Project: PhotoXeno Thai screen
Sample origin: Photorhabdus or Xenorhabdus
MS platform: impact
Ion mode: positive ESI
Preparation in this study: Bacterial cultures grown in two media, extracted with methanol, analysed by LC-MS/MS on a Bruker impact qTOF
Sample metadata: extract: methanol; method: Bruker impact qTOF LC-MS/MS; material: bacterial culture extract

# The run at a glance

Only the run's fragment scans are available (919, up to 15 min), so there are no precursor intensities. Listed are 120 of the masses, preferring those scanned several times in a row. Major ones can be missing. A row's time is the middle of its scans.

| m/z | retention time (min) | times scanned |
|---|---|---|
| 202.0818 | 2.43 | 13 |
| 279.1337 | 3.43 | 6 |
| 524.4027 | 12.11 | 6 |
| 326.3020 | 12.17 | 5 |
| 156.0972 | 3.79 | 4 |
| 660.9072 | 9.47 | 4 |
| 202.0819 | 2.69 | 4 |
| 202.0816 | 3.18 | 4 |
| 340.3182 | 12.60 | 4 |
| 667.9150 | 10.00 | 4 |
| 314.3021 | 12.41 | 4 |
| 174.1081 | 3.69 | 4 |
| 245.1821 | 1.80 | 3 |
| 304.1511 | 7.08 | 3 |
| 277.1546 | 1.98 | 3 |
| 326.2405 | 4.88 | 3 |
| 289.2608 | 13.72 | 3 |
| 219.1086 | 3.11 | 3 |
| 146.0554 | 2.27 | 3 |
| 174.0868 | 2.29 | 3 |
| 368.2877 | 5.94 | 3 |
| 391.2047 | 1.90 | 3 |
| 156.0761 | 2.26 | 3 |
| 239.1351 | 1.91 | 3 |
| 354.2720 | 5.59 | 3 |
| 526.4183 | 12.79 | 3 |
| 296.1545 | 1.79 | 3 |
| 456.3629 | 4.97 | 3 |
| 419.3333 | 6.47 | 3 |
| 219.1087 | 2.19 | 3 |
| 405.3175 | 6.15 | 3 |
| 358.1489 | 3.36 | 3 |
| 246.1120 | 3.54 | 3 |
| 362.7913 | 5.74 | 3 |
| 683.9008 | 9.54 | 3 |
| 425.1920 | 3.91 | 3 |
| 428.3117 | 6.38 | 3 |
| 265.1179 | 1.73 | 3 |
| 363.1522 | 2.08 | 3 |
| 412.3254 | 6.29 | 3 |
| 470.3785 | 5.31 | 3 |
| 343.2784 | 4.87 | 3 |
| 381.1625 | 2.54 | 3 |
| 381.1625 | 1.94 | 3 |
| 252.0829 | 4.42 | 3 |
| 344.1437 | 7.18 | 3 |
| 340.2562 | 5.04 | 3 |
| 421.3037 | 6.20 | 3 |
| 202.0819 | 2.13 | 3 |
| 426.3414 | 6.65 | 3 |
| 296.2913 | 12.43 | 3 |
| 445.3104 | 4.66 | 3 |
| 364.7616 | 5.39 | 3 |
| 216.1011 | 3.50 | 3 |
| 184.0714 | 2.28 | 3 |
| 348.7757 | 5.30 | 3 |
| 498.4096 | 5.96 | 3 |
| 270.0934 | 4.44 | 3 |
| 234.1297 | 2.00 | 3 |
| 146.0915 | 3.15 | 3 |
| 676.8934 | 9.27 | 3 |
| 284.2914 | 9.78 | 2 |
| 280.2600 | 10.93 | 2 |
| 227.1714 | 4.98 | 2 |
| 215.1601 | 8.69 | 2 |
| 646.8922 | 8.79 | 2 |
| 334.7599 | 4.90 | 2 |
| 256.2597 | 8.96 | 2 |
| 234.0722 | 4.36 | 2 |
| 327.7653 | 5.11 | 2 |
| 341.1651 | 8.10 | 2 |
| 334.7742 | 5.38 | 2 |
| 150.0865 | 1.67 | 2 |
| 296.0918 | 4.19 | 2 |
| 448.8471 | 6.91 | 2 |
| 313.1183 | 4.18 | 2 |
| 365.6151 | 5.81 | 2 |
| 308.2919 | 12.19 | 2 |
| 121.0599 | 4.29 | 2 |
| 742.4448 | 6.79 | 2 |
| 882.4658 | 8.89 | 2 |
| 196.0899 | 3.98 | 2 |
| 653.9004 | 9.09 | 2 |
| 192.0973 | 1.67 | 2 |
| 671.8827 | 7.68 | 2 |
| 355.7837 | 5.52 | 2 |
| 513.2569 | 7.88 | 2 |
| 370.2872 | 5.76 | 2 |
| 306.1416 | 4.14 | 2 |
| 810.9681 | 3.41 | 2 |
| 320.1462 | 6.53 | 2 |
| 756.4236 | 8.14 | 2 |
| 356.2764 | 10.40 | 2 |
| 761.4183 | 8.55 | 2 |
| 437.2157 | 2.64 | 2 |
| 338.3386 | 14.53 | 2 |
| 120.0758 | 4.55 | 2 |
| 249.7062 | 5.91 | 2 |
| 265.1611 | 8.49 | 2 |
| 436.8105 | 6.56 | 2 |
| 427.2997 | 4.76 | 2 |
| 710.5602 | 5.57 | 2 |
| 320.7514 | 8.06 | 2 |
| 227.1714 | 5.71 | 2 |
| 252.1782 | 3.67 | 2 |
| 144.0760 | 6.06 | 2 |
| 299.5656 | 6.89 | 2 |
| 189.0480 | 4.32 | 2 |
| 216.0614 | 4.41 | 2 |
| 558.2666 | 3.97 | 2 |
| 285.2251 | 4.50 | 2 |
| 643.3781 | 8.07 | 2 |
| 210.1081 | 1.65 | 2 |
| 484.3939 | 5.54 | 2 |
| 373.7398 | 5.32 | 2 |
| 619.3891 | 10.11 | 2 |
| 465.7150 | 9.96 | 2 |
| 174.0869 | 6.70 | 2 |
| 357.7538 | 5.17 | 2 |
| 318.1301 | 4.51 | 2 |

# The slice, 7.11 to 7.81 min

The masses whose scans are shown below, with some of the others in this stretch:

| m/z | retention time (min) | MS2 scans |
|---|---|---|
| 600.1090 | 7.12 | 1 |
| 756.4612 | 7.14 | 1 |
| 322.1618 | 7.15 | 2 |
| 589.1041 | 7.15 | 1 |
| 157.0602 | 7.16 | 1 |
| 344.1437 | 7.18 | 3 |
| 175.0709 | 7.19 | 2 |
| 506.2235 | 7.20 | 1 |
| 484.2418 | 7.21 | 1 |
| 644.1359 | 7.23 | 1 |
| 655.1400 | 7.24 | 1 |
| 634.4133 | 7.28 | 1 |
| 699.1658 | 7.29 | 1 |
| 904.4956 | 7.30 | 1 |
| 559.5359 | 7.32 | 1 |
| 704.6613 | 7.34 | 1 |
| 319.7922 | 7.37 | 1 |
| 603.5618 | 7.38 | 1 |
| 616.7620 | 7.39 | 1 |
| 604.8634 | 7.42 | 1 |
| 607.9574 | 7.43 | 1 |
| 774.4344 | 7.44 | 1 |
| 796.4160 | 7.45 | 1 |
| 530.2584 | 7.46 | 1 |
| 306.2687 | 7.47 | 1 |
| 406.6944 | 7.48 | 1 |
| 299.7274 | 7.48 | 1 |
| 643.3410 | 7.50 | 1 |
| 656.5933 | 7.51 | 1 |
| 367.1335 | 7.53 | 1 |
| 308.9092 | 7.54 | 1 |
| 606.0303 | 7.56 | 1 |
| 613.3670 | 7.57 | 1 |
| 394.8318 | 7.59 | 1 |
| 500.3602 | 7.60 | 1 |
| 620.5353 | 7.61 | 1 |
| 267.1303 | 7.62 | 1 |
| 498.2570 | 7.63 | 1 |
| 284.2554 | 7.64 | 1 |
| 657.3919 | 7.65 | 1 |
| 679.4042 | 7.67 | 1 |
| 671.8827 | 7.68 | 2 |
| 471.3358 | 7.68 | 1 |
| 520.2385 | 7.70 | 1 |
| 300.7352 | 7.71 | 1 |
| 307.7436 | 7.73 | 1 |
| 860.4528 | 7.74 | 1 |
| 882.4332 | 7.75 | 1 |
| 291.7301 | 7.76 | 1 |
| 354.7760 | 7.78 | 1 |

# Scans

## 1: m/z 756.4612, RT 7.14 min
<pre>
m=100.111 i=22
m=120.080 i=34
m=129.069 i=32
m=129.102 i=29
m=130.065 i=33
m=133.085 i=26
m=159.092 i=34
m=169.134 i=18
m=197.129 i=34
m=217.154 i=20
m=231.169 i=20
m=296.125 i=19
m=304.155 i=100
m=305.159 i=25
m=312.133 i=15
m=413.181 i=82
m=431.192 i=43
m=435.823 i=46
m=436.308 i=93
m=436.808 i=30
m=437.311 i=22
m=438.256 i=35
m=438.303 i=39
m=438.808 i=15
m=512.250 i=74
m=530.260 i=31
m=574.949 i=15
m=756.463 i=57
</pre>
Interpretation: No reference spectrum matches. Tentative formulas, best first: C38H66N3O12+, score 0.14. Low-mass fragments fit 100.111 C6H14N+.

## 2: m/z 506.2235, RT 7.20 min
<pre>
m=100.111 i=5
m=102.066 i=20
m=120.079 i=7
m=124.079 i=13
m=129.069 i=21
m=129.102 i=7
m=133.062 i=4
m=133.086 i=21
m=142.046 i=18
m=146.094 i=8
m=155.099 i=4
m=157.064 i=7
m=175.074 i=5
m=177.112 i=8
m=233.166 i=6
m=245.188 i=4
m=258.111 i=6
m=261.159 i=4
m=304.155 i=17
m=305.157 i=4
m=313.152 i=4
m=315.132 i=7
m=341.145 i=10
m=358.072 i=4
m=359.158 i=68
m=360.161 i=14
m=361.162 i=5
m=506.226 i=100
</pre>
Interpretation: Tentative composition C26H33N3NaO6+. This ion alone may not settle the call.

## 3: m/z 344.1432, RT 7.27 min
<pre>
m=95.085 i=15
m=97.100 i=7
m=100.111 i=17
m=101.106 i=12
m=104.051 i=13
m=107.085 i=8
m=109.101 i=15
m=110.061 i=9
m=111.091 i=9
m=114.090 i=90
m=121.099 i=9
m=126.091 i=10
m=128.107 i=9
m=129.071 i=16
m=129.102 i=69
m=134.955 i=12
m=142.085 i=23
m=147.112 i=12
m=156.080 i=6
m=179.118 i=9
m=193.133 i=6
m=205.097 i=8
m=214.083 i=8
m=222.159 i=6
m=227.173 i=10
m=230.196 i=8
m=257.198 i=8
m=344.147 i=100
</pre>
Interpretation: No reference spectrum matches. Tentative formulas, best first: C14H22N3O7+, score 0.16. Low-mass fragments fit 110.061 C6H8NO+, 101.106 C5H13N2+, 100.111 C6H14N+, 97.100 C7H13+.

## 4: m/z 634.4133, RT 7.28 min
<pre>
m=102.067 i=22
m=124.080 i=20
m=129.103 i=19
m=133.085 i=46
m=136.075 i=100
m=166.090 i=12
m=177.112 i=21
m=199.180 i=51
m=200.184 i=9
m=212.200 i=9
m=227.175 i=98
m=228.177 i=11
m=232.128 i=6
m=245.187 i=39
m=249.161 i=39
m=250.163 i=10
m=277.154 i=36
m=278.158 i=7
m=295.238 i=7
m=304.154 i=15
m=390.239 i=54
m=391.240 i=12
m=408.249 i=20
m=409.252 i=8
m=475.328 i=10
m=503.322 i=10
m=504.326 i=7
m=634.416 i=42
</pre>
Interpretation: C33H56N5O7+; most likely C33H55N5O7 as [M+H]+. No structure assigned.
Possible structures for C33H55N5O7 [M+H]+ (probability): CCC(C)C(NC(=O)C(CC(C)C)NC(=O)C(NC(=O)C(NC(=O)C(N)Cc1ccc(O)cc1)C(C)CC)C(C)CC)C(=O)O (in silico), p=0.04; CCC(C)C(NC(=O)C(CC(C)C)NC(=O)C(Cc1ccc(O)cc1)NC(=O)C(NC(=O)C(N)CC(C)C)C(C)CC)C(=O)O (in silico), p=0.03; CCC(C)C(N)C(=O)NC(Cc1ccc(O)cc1)C(=O)NC(C(=O)NC(C(=O)NC(CC(C)C)C(=O)O)C(C)CC)C(C)CC (in silico), p=0.03; other, p=0.90

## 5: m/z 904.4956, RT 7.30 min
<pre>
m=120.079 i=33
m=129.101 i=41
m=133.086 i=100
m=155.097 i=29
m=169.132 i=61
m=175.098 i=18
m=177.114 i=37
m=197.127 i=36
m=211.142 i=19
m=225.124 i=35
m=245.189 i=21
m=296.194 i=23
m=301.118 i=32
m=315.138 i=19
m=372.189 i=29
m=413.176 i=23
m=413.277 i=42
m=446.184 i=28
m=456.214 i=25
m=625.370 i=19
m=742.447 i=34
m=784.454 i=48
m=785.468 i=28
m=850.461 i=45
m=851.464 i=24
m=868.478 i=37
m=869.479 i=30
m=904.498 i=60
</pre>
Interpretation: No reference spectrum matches. No confident formula. Mass differences fit 2 H2O to 868.478, 3 H2O to 850.461, C6H10O5 to 742.447.

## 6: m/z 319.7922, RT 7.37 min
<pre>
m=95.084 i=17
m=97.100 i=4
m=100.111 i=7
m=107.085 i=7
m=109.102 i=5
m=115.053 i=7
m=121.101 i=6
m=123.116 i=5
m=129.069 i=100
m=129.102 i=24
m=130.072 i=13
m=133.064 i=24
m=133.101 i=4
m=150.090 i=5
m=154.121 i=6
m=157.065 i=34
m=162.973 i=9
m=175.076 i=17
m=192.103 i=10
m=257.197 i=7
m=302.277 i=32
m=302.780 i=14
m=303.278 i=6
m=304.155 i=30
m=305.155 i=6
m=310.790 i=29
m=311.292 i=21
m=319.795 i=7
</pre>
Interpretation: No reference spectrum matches. No confident formula. Low-mass fragments fit 109.102 C8H13+, 100.111 C6H14N+.

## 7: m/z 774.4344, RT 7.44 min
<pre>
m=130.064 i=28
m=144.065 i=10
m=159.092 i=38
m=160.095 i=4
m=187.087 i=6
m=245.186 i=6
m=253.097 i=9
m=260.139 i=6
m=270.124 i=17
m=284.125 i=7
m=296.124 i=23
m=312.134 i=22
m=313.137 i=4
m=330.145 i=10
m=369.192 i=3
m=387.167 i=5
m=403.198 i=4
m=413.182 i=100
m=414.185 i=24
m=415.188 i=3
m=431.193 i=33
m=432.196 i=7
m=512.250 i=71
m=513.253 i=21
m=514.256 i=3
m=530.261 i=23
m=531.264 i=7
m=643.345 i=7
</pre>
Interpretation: C38H60N7O10+; most likely C38H59N7O10 as [M+H]+. No structure assigned.

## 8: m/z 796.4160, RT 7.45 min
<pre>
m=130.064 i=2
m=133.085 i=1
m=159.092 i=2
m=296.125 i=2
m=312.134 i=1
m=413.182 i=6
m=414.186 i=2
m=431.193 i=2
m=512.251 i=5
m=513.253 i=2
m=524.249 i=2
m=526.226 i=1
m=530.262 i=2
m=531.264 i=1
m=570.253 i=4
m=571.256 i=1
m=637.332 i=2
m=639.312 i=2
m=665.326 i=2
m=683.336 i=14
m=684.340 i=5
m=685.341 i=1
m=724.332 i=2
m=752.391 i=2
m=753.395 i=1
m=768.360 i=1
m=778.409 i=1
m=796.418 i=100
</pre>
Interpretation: Comes out with scan 7, and the two masses fit one molecule, C38H59N7O10, as [M+H]+ there and [M+Na]+ here. So this ion is probably C38H59N7NaO10+.

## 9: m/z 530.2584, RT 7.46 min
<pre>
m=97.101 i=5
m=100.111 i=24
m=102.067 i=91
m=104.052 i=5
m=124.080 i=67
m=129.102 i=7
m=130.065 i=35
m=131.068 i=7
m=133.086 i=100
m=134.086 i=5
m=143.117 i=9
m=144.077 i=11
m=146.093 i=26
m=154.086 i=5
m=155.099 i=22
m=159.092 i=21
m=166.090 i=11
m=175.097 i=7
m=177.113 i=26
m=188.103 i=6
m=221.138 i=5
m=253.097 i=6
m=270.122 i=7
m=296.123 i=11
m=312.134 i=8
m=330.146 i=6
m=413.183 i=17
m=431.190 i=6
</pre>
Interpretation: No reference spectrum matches. No confident formula. Low-mass fragments fit 100.111 C6H14N+, 97.101 C7H13+.

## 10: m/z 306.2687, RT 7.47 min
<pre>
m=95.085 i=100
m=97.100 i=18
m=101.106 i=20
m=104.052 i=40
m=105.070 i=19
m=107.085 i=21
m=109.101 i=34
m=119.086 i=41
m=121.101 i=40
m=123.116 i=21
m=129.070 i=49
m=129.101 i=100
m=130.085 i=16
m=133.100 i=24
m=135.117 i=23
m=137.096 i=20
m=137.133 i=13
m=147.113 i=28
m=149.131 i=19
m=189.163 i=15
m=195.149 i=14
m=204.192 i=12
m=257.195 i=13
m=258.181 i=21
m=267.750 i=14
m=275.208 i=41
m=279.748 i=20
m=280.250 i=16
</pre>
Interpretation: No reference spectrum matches. No confident formula. Low-mass fragments fit 101.106 C5H13N2+, 97.100 C7H13+.

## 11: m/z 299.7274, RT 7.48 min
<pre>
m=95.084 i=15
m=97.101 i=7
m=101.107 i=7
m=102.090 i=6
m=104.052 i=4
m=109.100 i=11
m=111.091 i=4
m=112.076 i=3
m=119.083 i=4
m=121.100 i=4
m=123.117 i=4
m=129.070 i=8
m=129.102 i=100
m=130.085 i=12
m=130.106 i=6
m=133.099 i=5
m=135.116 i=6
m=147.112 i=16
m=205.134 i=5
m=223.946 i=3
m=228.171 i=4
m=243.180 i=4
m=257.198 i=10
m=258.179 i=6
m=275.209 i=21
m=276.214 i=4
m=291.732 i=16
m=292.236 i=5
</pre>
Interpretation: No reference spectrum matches. No confident formula. Low-mass fragments fit 97.101 C7H13+.

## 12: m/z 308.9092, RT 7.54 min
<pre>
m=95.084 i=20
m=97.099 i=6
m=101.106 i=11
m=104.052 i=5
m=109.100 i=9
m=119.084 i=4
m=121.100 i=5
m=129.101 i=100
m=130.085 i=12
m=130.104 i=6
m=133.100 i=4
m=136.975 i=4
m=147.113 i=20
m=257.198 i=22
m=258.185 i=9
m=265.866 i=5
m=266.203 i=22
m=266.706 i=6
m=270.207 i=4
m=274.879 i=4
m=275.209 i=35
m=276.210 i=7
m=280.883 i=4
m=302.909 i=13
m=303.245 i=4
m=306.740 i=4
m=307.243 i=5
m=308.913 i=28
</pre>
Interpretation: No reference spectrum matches. No confident formula. Low-mass fragments fit 101.106 C5H13N2+, 97.099 C7H13+.

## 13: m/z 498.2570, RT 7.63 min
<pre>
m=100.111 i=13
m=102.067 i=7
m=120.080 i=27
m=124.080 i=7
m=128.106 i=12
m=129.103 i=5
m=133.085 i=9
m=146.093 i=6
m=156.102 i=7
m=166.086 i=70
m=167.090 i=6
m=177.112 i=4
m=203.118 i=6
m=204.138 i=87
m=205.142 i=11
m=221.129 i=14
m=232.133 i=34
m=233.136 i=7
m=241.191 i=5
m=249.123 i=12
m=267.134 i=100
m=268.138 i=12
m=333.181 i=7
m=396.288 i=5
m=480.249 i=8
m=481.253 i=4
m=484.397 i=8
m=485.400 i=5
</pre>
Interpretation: C27H36N3O6+; most likely C27H35N3O6 as [M+H]+. No structure assigned.

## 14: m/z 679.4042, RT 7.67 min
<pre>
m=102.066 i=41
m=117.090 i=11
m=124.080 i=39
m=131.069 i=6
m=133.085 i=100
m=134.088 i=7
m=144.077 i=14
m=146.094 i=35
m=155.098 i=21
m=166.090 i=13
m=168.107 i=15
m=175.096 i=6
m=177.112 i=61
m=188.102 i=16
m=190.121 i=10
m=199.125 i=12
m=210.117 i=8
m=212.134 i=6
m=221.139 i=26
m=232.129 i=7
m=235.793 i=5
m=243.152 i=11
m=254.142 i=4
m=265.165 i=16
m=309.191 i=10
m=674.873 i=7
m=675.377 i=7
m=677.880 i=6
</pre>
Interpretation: Tentatively HO-PEG15-OH, OCCOCCOCCOCCOCCOCCOCCOCCOCCOCCOCCOCCOCCOCCOCCO (C30H62O16, [M+H]+). Likely class: Organooxygen compounds.
Possible structures for C30H62O16 [M+H]+ (probability): HO-PEG15-OH, OCCOCCOCCOCCOCCOCCOCCOCCOCCOCCOCCOCCOCCOCCOCCO, p=0.61; other, p=0.39

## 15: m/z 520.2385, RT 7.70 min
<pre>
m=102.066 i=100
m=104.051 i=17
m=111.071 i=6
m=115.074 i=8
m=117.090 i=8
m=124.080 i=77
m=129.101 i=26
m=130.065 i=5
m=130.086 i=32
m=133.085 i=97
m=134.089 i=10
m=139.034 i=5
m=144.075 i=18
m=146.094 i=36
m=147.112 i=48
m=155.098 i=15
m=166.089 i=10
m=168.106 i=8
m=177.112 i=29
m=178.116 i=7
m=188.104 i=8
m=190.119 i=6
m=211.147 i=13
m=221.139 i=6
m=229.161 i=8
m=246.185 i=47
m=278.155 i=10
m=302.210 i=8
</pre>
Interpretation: Comes out with scan 13, and the two masses fit one molecule, C27H35N3O6, as [M+H]+ there and [M+Na]+ here. The ion is then C27H35N3NaO6+.

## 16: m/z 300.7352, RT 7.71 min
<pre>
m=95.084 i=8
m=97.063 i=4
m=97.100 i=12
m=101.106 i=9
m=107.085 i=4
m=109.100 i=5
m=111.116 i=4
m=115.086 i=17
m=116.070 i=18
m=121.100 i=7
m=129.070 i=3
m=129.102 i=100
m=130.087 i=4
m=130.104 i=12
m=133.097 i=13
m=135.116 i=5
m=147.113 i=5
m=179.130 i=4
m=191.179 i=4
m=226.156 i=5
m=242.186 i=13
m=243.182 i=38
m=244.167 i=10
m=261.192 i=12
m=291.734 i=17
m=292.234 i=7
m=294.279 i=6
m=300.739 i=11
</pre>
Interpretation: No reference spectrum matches. No confident formula. Low-mass fragments fit 97.100 C7H13+.

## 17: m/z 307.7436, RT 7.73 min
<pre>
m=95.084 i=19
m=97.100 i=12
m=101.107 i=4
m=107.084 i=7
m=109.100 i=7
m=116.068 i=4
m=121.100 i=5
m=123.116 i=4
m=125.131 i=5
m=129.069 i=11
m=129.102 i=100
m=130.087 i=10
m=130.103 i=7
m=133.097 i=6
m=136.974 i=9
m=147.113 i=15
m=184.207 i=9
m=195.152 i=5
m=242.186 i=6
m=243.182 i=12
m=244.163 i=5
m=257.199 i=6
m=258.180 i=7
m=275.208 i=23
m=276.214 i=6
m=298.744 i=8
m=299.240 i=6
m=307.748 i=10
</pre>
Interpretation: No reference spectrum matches. No confident formula. Low-mass fragments fit 97.100 C7H13+.

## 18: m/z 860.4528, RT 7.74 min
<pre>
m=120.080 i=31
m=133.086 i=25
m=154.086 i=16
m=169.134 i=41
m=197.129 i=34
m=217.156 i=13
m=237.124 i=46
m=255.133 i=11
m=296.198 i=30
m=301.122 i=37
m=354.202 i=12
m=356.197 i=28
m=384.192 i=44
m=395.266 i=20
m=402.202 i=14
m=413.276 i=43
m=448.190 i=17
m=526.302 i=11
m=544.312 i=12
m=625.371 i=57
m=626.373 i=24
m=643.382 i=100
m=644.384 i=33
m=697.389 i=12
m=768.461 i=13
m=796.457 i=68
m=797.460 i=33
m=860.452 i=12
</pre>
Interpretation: C42H66N7O10S+; most likely C42H65N7O10S as [M+H]+. No structure assigned.

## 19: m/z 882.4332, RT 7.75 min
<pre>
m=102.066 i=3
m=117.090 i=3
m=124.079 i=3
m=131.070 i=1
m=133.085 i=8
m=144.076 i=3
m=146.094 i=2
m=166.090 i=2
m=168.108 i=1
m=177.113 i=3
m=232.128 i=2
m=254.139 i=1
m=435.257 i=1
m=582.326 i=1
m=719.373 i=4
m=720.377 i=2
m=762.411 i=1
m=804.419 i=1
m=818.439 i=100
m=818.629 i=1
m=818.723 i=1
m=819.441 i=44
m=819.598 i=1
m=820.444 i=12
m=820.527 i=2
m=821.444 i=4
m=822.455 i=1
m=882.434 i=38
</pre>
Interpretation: Elutes with scan 18, and the two masses fit one molecule, C42H65N7O10S, as [M+H]+ there and [M+Na]+ here. So this ion is probably C42H65N7NaO10S+.

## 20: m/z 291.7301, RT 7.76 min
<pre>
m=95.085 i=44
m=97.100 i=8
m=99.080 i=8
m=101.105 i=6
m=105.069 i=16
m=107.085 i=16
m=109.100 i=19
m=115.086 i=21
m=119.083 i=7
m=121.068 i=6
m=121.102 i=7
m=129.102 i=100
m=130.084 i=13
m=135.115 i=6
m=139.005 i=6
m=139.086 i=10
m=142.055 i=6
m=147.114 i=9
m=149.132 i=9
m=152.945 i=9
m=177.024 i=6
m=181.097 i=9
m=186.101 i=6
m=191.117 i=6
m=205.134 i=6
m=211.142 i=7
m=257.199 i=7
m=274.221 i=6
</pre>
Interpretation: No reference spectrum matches. No confident formula.

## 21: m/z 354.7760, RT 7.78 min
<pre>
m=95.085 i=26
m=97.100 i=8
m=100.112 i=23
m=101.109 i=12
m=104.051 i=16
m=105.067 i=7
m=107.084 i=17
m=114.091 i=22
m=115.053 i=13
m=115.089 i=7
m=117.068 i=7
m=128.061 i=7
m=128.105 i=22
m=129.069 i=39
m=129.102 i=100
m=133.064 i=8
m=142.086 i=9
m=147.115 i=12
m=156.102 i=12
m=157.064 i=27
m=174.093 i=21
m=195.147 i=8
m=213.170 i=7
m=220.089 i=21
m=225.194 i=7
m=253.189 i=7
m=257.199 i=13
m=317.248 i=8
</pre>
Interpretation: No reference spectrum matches. No confident formula. Low-mass fragments fit 100.112 C6H14N+, 97.100 C7H13+.

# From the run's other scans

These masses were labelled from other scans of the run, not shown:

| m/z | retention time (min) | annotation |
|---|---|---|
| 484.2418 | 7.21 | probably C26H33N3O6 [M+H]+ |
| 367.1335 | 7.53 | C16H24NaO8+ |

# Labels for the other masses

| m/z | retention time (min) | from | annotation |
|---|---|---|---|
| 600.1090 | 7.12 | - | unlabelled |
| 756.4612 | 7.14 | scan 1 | unlabelled |
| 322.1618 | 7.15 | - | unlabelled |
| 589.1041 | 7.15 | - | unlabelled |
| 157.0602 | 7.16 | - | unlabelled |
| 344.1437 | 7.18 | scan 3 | unlabelled |
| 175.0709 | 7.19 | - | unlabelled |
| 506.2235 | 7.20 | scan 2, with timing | probably [M+Na]+ of the molecule that gives 484.2418 (C26H33N3O6) |
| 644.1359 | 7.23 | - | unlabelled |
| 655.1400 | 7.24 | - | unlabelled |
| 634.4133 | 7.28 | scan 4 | probably C33H55N5O7 [M+H]+ |
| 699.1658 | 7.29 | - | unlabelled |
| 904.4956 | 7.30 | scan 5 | unlabelled |
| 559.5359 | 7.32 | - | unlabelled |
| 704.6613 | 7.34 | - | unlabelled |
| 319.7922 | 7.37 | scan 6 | unlabelled |
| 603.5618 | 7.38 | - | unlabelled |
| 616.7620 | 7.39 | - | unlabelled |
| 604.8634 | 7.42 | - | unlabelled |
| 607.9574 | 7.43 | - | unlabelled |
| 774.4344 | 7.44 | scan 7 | probably C38H59N7O10 [M+H]+ |
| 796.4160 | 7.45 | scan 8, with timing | probably [M+Na]+ of the molecule that gives 774.4344 (C38H59N7O10) |
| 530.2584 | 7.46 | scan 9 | unlabelled |
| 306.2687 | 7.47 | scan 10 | unlabelled |
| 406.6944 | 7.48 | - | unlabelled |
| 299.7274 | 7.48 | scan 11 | unlabelled |
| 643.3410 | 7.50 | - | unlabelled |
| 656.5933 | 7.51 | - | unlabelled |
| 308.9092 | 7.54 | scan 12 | unlabelled |
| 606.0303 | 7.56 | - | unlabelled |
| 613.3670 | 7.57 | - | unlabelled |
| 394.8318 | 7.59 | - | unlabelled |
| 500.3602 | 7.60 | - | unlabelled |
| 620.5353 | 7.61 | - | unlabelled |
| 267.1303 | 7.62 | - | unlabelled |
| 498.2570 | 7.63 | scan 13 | probably C27H35N3O6 [M+H]+ |
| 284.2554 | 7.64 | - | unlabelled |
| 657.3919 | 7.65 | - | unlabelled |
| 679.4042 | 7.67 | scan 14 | tentatively HO-PEG15-OH, C30H62O16 [M+H]+, usually a lab contaminant |
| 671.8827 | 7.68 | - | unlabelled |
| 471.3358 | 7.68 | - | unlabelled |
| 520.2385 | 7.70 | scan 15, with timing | probably [M+Na]+ of the molecule that gives 498.2570 (C27H35N3O6) |
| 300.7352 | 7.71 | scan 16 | unlabelled |
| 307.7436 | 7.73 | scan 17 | unlabelled |
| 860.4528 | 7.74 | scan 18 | probably C42H65N7O10S [M+H]+ |
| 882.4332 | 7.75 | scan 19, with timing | probably [M+Na]+ of the molecule that gives 860.4528 (C42H65N7O10S) |
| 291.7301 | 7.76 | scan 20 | unlabelled |
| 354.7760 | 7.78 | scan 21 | unlabelled |

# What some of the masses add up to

- At 7.21 min, 2 masses probably come from one molecule, C26H33N3O6: 484.2418 [M+H]+ and 506.2235 [M+Na]+.
- At 7.44 min, 2 masses probably come from one molecule, C38H59N7O10: 774.4344 [M+H]+ and 796.4160 [M+Na]+.
- At 7.63 min, 2 masses probably come from one molecule, C27H35N3O6: 498.2570 [M+H]+ and 520.2385 [M+Na]+.
- At 7.74 min, 2 masses probably come from one molecule, C42H65N7O10S: 860.4528 [M+H]+ and 882.4332 [M+Na]+.